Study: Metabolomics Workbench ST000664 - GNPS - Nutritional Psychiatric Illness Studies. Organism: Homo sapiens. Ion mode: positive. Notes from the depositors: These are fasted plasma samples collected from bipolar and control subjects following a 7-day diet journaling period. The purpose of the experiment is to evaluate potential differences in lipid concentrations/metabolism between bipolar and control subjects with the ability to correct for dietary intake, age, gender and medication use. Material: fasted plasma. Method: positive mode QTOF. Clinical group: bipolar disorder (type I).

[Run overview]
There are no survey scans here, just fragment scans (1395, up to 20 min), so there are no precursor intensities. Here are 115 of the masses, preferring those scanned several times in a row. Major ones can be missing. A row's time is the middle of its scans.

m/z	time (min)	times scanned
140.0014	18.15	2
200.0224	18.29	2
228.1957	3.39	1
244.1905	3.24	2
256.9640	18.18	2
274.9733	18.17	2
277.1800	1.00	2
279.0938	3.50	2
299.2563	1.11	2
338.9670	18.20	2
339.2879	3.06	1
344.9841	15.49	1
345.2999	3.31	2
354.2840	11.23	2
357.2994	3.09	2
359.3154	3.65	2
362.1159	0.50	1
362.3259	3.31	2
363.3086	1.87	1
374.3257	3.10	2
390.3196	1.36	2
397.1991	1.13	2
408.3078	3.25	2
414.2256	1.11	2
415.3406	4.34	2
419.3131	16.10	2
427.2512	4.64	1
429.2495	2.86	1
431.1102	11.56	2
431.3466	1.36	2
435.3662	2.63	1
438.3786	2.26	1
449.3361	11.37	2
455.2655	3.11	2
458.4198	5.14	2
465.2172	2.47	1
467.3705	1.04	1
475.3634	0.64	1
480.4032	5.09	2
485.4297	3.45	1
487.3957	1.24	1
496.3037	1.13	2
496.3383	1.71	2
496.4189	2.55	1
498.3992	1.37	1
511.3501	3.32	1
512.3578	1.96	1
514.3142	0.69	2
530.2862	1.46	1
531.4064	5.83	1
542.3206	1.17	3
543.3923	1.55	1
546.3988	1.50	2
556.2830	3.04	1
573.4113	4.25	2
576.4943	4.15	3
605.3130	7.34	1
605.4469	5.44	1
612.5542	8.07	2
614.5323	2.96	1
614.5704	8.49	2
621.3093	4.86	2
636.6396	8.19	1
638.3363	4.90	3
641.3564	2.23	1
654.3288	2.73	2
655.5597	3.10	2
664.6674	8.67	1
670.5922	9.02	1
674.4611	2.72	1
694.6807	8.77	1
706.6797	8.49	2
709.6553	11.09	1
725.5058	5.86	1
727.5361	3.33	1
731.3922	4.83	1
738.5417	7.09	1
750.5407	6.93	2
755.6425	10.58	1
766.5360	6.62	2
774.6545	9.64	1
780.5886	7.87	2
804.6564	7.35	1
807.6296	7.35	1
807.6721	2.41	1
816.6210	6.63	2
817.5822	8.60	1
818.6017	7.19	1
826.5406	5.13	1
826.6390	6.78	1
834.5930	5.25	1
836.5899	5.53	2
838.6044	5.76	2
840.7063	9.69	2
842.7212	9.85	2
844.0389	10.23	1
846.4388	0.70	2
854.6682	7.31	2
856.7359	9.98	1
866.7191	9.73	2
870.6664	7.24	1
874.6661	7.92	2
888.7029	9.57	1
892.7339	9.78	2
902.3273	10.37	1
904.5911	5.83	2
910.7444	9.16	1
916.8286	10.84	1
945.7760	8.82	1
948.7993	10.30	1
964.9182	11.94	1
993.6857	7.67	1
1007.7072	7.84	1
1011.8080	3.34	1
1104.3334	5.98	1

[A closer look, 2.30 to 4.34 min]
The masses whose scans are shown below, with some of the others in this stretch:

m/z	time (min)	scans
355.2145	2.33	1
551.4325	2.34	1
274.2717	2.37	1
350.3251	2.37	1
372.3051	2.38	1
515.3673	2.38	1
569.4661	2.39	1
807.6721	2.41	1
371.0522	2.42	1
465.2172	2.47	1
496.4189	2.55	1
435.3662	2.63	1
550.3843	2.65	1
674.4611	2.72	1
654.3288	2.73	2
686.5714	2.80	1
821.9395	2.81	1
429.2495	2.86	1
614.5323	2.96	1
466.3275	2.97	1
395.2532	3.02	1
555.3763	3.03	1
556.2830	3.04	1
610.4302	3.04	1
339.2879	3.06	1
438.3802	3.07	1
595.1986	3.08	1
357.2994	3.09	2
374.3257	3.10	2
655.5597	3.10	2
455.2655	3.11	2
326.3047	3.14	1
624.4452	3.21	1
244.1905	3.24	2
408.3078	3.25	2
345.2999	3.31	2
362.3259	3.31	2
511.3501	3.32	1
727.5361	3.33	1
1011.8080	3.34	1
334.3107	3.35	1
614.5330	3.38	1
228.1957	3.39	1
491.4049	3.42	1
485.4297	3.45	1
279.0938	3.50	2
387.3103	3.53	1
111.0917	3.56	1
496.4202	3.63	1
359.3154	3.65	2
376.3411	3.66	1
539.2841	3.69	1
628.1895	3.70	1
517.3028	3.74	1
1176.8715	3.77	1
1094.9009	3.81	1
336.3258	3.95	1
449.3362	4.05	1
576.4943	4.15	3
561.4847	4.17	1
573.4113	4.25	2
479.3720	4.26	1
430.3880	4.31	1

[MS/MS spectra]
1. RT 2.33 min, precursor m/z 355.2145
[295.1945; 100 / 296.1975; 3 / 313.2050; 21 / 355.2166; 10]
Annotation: Mass differences fit C2H2O to 313.2050, C2H4O2 to 295.1945. Formula: undetermined. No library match.

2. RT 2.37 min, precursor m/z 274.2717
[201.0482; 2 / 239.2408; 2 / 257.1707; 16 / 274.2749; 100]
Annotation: Tentative composition C16H36NO2+. A better scan would help confirm this.

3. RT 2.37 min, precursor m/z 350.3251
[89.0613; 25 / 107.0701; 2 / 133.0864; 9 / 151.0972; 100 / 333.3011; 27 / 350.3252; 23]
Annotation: Tentatively 2-[2-(2-tridecoxyethoxy)ethoxy]ethanol, CCCCCCCCCCCCCOCCOCCOCCO or a related isomer (C19H40O4, [M+NH4]+). (p = 0.51). Likely class: Organooxygen compounds.
Peaks:
  151.0972 C6H15O4+
  333.3011 C19H41O4+ (loss of NH3)
  350.3252 precursor

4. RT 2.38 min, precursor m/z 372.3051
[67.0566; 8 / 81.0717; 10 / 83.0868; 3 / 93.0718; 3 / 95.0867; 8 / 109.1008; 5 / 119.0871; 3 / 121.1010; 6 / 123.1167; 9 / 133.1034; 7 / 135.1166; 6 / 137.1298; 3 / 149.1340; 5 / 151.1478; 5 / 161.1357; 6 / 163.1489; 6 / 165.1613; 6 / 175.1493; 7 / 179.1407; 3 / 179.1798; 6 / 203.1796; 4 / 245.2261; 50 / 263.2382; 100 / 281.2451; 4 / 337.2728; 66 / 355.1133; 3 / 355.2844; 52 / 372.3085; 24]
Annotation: Tentative composition C19H43NNaO4+. This ion alone may not settle the call. (p = 0.83).
Peaks:
  95.0867 C7H11+
  109.1008 C8H13+
  121.1010 C9H13+
  123.1167 C9H15+
  135.1166 C10H15+
  149.1340 C11H17+
  151.1478 C11H19+
  163.1489 C12H19+
  175.1493 C13H19+
  179.1798 C13H23+
  203.1796 C15H23+
  263.2382 C18H31O+
  355.2844 C19H40NaO4+ (loss of NH3)
  372.3085 precursor

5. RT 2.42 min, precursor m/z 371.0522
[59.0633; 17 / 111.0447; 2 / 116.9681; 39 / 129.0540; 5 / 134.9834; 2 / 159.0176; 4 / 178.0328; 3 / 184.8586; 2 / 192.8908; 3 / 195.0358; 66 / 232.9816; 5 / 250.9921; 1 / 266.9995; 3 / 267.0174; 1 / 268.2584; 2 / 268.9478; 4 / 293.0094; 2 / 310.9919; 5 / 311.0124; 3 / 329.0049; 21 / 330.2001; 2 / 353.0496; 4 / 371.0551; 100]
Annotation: Reads as metal adduct ion. (p = 0.78)

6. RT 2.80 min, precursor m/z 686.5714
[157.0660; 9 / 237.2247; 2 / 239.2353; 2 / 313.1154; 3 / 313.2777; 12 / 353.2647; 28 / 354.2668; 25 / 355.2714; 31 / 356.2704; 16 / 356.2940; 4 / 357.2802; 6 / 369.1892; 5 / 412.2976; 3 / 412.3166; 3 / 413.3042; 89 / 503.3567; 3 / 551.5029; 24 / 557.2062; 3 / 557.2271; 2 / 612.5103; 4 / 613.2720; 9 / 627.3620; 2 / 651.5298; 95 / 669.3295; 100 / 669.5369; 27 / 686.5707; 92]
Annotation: Formula only (level 4): ion C43H76NO5+; adduct uncertain.
Peaks:
  157.0660 C11H9O+
  313.2777 C22H35N+•
  354.2668 C20H36NO4+
  356.2704 C24H36O2+•
  357.2802 C24H37O2+
  413.3042 C27H41O3+
  551.5029 C35H67O4+
  686.5707 precursor

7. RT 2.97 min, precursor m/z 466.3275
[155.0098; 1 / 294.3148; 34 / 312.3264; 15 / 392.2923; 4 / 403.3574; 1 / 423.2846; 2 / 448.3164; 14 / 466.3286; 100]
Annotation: Likely formula C23H48NO6P ([M+H]+, ion C23H49NO6P+). (p = 0.98). Likely class: Glycerophospholipids.
Peaks:
  294.3148 C20H40N+
  312.3264 C20H42NO+
  392.2923 C20H43NO4P+ (loss of C3H6O2)
  466.3286 precursor

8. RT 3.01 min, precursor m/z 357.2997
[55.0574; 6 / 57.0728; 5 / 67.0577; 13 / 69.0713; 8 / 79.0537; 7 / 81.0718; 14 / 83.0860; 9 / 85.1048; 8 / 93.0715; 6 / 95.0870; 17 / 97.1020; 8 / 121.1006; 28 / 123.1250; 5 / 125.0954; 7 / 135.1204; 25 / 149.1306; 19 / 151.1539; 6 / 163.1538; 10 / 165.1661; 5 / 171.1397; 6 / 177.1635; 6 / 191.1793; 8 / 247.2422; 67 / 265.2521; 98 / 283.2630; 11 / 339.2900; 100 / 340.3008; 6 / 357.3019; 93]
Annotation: MG 18:1, C21H40O4, [M+H]+ (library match). The chain is known only by its carbons and double bonds. Compound class: monoacylglycerol.
Peaks:
  83.0860 C6H11+
  97.1020 C7H13+
  121.1006 C9H13+
  125.0954 C8H13O+
  177.1635 C13H21+
  191.1793 C14H23+
  247.2422 C18H31+
  265.2521 C18H33O+ (loss of C3H8O3)
  283.2630 C18H35O2+ (loss of C3H6O2)
  339.2900 C21H39O3+ (loss of H2O)
  357.3019 precursor

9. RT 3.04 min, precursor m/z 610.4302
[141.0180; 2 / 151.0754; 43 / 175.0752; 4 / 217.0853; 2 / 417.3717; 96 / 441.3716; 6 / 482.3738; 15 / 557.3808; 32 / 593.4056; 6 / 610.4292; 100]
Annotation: Likely formula C34H56O8 ([M+NH4]+, ion C34H60NO8+). (p = 1.00). Likely class: Prenol lipids.
Peaks:
  151.0754 C9H11O2+
  417.3717 C28H49O2+
  441.3716 C30H49O2+
  482.3738 C32H50O3+•
  593.4056 C34H57O8+ (loss of NH3)
  610.4292 precursor
Structure candidates for C34H56O8 [M+NH4]+, most likely first:
  19% Cc1c(OC2OC(C(=O)O)C(O)C(O)C2O)cc2c(c1C)OC(C)(CCCC(C)CCCC(C)CCCC(C)C)CC2 (in silico)
  81% other

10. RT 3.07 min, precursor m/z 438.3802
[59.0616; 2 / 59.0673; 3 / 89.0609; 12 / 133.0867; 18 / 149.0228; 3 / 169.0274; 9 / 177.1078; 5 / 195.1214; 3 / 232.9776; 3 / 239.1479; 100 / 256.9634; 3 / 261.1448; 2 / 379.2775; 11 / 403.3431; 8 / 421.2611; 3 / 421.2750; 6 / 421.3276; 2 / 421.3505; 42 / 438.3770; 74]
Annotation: Likely formula C23H48O6 ([M+NH4]+, ion C23H52NO6+). (p = 0.94). Likely class: Organooxygen compounds.
Peaks:
  239.1479 C10H23O6+
  403.3431 C23H47O5+ (loss of H2O + NH3)
  421.3505 C23H49O6+ (loss of NH3)
  438.3770 precursor
Structure candidates for C23H48O6 [M+NH4]+, most likely first:
  20% 2-[2-[2-[2-(2-tridecoxyethoxy)ethoxy]ethoxy]ethoxy]ethanol, CCCCCCCCCCCCCOCCOCCOCCOCCOCCO
  8% CCCCCCCCCCCC(C)OCCOCCOCCOCCOCCO (in silico)
  3% CC(C)CC(C)CCCC(C)CCOCCOCCOCCOCCOCCO
  69% other

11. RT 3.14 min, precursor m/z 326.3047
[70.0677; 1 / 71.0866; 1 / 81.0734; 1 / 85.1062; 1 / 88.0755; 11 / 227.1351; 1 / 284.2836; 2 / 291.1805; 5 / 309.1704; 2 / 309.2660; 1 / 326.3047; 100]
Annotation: The ion is C20H40NO2+. (p = 0.97).
Peaks:
  71.0866 C5H11+
  88.0755 C4H10NO+
  326.3047 precursor

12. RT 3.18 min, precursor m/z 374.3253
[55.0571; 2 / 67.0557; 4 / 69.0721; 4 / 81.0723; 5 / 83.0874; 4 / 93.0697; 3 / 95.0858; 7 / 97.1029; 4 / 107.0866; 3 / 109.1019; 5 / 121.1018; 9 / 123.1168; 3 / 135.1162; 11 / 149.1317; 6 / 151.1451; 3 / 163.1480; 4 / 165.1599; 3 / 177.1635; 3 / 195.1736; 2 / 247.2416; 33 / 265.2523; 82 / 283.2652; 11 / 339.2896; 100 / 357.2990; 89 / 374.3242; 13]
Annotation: Appears at about the same time as scan 8, and the two masses fit one molecule, C21H40O4, as [M+H]+ there and [M+NH4]+ here. Lipid MG 18:1 (C21H40O4, [M+NH4]+); chains and positions are not fixed. (p = 0.91).
Peaks:
  95.0858 C7H11+
  109.1019 C8H13+
  121.1018 C9H13+
  135.1162 C10H15+
  247.2416 C18H31+
  265.2523 C18H33O+
  283.2652 C18H35O2+ (loss of C3H9NO2)
  339.2896 C21H39O3+ (loss of H2O + NH3)
  357.2990 C21H41O4+ (loss of NH3)
  374.3242 precursor

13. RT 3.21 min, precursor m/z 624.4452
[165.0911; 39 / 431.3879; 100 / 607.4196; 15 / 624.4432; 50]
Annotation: Likely formula C35H58O8 ([M+NH4]+, ion C35H62NO8+). (p = 1.00). Likely class: Prenol lipids.
Peaks:
  165.0911 C10H13O2+
  431.3879 C29H51O2+
  607.4196 C35H59O8+ (loss of NH3)
  624.4432 precursor
Structure candidates for C35H58O8 [M+NH4]+, most likely first:
  23% Cc1c(C)c2c(c(C)c1OC1OC(C(=O)O)C(O)C(O)C1O)CCC(C)(CCCC(C)CCCC(C)CCCC(C)C)O2 (in silico)
  77% other

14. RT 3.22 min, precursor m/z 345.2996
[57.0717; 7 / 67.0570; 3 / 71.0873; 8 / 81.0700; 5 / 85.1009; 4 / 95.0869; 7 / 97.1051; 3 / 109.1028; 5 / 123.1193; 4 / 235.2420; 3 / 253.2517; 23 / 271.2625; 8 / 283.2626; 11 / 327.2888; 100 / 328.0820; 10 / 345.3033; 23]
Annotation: The ion is C20H41O4+. (p = 1.00). Likely class: Glycerolipids.
Peaks:
  81.0700 C6H9+
  85.1009 C6H13+
  95.0869 C7H11+
  253.2517 C17H33O+ (loss of C3H8O3)
  271.2625 C17H35O2+ (loss of C3H6O2)
  283.2626 C18H35O2+ (loss of C2H6O2)
  327.2888 C20H39O3+ (loss of H2O)
  345.3033 precursor

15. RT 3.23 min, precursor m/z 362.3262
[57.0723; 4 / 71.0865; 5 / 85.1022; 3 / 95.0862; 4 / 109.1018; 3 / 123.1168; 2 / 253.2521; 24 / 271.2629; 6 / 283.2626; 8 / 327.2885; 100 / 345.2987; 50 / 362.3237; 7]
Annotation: Likely the lipid MG 17:0 (C20H40O4, [M+NH4]+). (p = 0.83).
Peaks:
  71.0865 C5H11+
  253.2521 C17H33O+
  271.2629 C17H35O2+ (loss of C3H9NO2)
  283.2626 C18H35O2+
  327.2885 C20H39O3+ (loss of H2O + NH3)
  345.2987 C20H41O4+ (loss of NH3)
  362.3237 precursor

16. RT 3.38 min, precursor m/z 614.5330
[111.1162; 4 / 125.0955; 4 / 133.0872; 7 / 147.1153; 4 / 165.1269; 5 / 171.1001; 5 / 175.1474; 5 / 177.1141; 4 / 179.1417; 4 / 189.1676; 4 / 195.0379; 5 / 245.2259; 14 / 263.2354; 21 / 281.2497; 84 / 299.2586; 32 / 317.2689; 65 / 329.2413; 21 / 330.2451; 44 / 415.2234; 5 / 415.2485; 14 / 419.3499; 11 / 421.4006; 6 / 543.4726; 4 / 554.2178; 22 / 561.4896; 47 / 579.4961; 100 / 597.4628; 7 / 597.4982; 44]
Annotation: The ion is C36H72NO6+. (p = 0.95).
Peaks:
  165.1269 C11H17O+
  175.1474 C13H19+
  245.2259 C18H29+
  281.2497 C18H33O2+
  299.2586 C18H35O3+
  317.2689 C18H37O4+
  330.2451 C21H32NO2+
  561.4896 C36H65O4+ (loss of 2 H2O + NH3)
  579.4961 C36H67O5+ (loss of H2O + NH3)

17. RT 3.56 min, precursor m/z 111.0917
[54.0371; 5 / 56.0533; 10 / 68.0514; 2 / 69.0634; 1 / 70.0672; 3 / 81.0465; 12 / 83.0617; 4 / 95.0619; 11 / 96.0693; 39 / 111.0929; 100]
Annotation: The ion is C6H11N2+. (p = 1.00). Likely class: Azoles.
Peaks:
  83.0617 C4H7N2+ (loss of C2H4)
  111.0929 precursor

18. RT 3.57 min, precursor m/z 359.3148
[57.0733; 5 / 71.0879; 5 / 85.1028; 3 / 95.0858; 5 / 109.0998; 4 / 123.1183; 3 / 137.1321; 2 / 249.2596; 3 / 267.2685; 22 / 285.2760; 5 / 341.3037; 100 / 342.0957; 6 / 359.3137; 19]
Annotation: C21H42O4, [M+H]+: MG 18:0 or an isomer (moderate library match). Belongs to monoacylglycerol.
Peaks:
  95.0858 C7H11+
  123.1183 C9H15+
  137.1321 C10H17+
  249.2596 C18H33+
  267.2685 C18H35O+ (loss of C3H8O3)
  341.3037 C21H41O3+ (loss of H2O)
  359.3137 precursor

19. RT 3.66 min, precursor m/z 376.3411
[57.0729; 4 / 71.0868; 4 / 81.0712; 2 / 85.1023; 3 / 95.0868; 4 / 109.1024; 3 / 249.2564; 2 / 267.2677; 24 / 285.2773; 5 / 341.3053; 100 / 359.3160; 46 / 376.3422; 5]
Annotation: Appears at about the same time as scan 18, and together they fit one molecule, C21H42O4, as [M+H]+ there and [M+NH4]+ here. The ion is then C21H46NO4+.
Peaks:
  71.0868 C5H11+
  95.0868 C7H11+
  267.2677 C18H35O+
  341.3053 C21H41O3+ (loss of H2O + NH3)
  359.3160 C21H43O4+ (loss of NH3)
  376.3422 precursor

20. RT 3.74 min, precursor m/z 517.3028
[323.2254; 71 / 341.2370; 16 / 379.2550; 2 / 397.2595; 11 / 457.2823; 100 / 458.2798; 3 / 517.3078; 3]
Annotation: Mass differences fit C2H4O2 to 457.2823. Tentative formulas, best first: C25H46N2O7P+ 0.11. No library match.

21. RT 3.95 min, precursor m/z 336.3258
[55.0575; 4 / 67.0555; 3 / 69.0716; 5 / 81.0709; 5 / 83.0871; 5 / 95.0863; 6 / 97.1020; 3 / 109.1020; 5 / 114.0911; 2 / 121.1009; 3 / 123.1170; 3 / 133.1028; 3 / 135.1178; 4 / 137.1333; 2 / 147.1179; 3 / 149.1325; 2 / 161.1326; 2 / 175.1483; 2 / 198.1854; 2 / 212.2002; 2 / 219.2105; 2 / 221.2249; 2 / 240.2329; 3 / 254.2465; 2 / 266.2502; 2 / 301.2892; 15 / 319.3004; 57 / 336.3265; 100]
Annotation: The ion is C22H42NO+. (p = 0.99).
Peaks:
  67.0555 C5H7+
  81.0709 C6H9+
  95.0863 C7H11+
  97.1020 C7H13+
  109.1020 C8H13+
  121.1009 C9H13+
  123.1170 C9H15+
  135.1178 C10H15+
  147.1179 C11H15+
  149.1325 C11H17+
  240.2329 C15H30NO+ (loss of C7H12)
  301.2892 C22H37+ (loss of H2O + NH3)
  319.3004 C22H39O+ (loss of NH3)
  336.3265 precursor

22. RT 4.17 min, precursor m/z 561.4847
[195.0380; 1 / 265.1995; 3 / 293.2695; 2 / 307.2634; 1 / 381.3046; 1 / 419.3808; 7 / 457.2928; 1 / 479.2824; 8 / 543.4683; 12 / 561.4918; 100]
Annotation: Tentative composition C36H65O4+. A better scan would help confirm this.

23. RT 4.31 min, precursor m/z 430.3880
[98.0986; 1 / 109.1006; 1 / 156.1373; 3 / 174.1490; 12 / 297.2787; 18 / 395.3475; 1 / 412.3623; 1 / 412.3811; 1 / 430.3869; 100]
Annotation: Likely formula C25H51NO4 ([M+H]+, ion C25H52NO4+). (p = 0.98). Likely class: Fatty Acyls.
Peaks:
  174.1490 C9H20NO2+
  297.2787 C19H37O2+
  412.3811 C25H50NO3+ (loss of H2O)
  430.3869 precursor
Structure candidates for C25H51NO4 [M+H]+, most likely first:
  17% CCCCCCCCCCCCCCCC(=O)OC(C)CN(CC(C)O)CC(C)O (in silico)
  83% other

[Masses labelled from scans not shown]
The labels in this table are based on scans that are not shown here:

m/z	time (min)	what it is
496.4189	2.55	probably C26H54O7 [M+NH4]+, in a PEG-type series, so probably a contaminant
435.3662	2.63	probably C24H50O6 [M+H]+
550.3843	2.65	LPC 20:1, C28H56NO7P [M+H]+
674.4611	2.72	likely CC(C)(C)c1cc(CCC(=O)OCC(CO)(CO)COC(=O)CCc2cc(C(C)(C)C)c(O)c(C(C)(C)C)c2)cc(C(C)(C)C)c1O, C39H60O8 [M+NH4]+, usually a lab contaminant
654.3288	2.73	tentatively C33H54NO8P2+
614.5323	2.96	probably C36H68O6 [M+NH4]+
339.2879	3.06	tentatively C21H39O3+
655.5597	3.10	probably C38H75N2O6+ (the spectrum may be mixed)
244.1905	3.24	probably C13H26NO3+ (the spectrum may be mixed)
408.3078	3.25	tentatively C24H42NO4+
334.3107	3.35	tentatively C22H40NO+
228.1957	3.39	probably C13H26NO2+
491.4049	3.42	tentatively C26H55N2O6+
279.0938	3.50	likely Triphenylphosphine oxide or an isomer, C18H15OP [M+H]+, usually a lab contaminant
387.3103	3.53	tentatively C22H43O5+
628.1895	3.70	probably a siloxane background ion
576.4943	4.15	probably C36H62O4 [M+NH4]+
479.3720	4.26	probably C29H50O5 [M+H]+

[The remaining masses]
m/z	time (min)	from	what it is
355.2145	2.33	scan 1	unknown
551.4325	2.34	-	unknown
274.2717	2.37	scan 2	tentatively C16H36NO2+
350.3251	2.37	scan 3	tentatively 2-[2-(2-tridecoxyethoxy)ethoxy]ethanol or an isomer, C19H40O4 [M+NH4]+, usually a lab contaminant
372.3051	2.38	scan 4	tentatively C19H43NNaO4+
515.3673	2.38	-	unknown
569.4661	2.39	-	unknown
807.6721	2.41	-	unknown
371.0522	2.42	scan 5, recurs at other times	probably a metal adduct ion (perhaps background, or a peak's tail)
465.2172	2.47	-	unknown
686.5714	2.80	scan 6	C43H76NO5+
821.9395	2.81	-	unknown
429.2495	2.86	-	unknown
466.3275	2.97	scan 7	probably C23H48NO6P [M+H]+
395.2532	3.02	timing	probably [M+K]+ of the molecule that gives 357.2994 (putatively MG 18:1)
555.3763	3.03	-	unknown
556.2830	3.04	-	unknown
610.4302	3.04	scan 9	probably C34H56O8 [M+NH4]+
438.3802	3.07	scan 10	probably C23H48O6 [M+NH4]+
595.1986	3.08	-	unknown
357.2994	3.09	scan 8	putatively MG 18:1, C21H40O4 [M+H]+
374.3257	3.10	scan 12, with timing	probably [M+NH4]+ of the molecule that gives 357.2994 (putatively MG 18:1)
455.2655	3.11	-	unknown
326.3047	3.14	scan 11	C20H40NO2+
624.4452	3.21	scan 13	probably C35H58O8 [M+NH4]+
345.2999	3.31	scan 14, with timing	probably [M+H]+ of the molecule that gives 362.3259 (likely MG 17:0)
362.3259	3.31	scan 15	likely MG 17:0, C20H40O4 [M+NH4]+
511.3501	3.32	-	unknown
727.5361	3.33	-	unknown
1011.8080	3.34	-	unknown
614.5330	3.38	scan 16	C36H72NO6+
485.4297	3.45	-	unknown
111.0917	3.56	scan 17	C6H11N2+
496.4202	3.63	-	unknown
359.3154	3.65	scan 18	tentatively MG 18:0 or an isomer, C21H42O4 [M+H]+
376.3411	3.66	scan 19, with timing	probably [M+NH4]+ of the molecule that gives 359.3154 (tentatively MG 18:0 or an isomer)
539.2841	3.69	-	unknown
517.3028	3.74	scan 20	unknown
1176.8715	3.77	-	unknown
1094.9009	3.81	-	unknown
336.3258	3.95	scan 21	C22H42NO+
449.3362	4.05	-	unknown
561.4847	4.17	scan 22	tentatively C36H65O4+
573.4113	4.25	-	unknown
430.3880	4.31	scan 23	probably C25H51NO4 [M+H]+

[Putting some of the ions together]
- At 3.09 min, 3 masses probably come from one molecule, putatively MG 18:1 (C21H40O4): 357.2994 [M+H]+, 374.3257 [M+NH4]+ and 395.2532 [M+K]+.
- At 3.31 min, 2 masses probably come from one molecule, likely MG 17:0 (C20H40O4): 362.3259 [M+NH4]+ and 345.2999 [M+H]+.
- At 3.65 min, 2 masses probably come from one molecule, tentatively MG 18:0 or an isomer (C21H42O4): 359.3154 [M+H]+ and 376.3411 [M+NH4]+.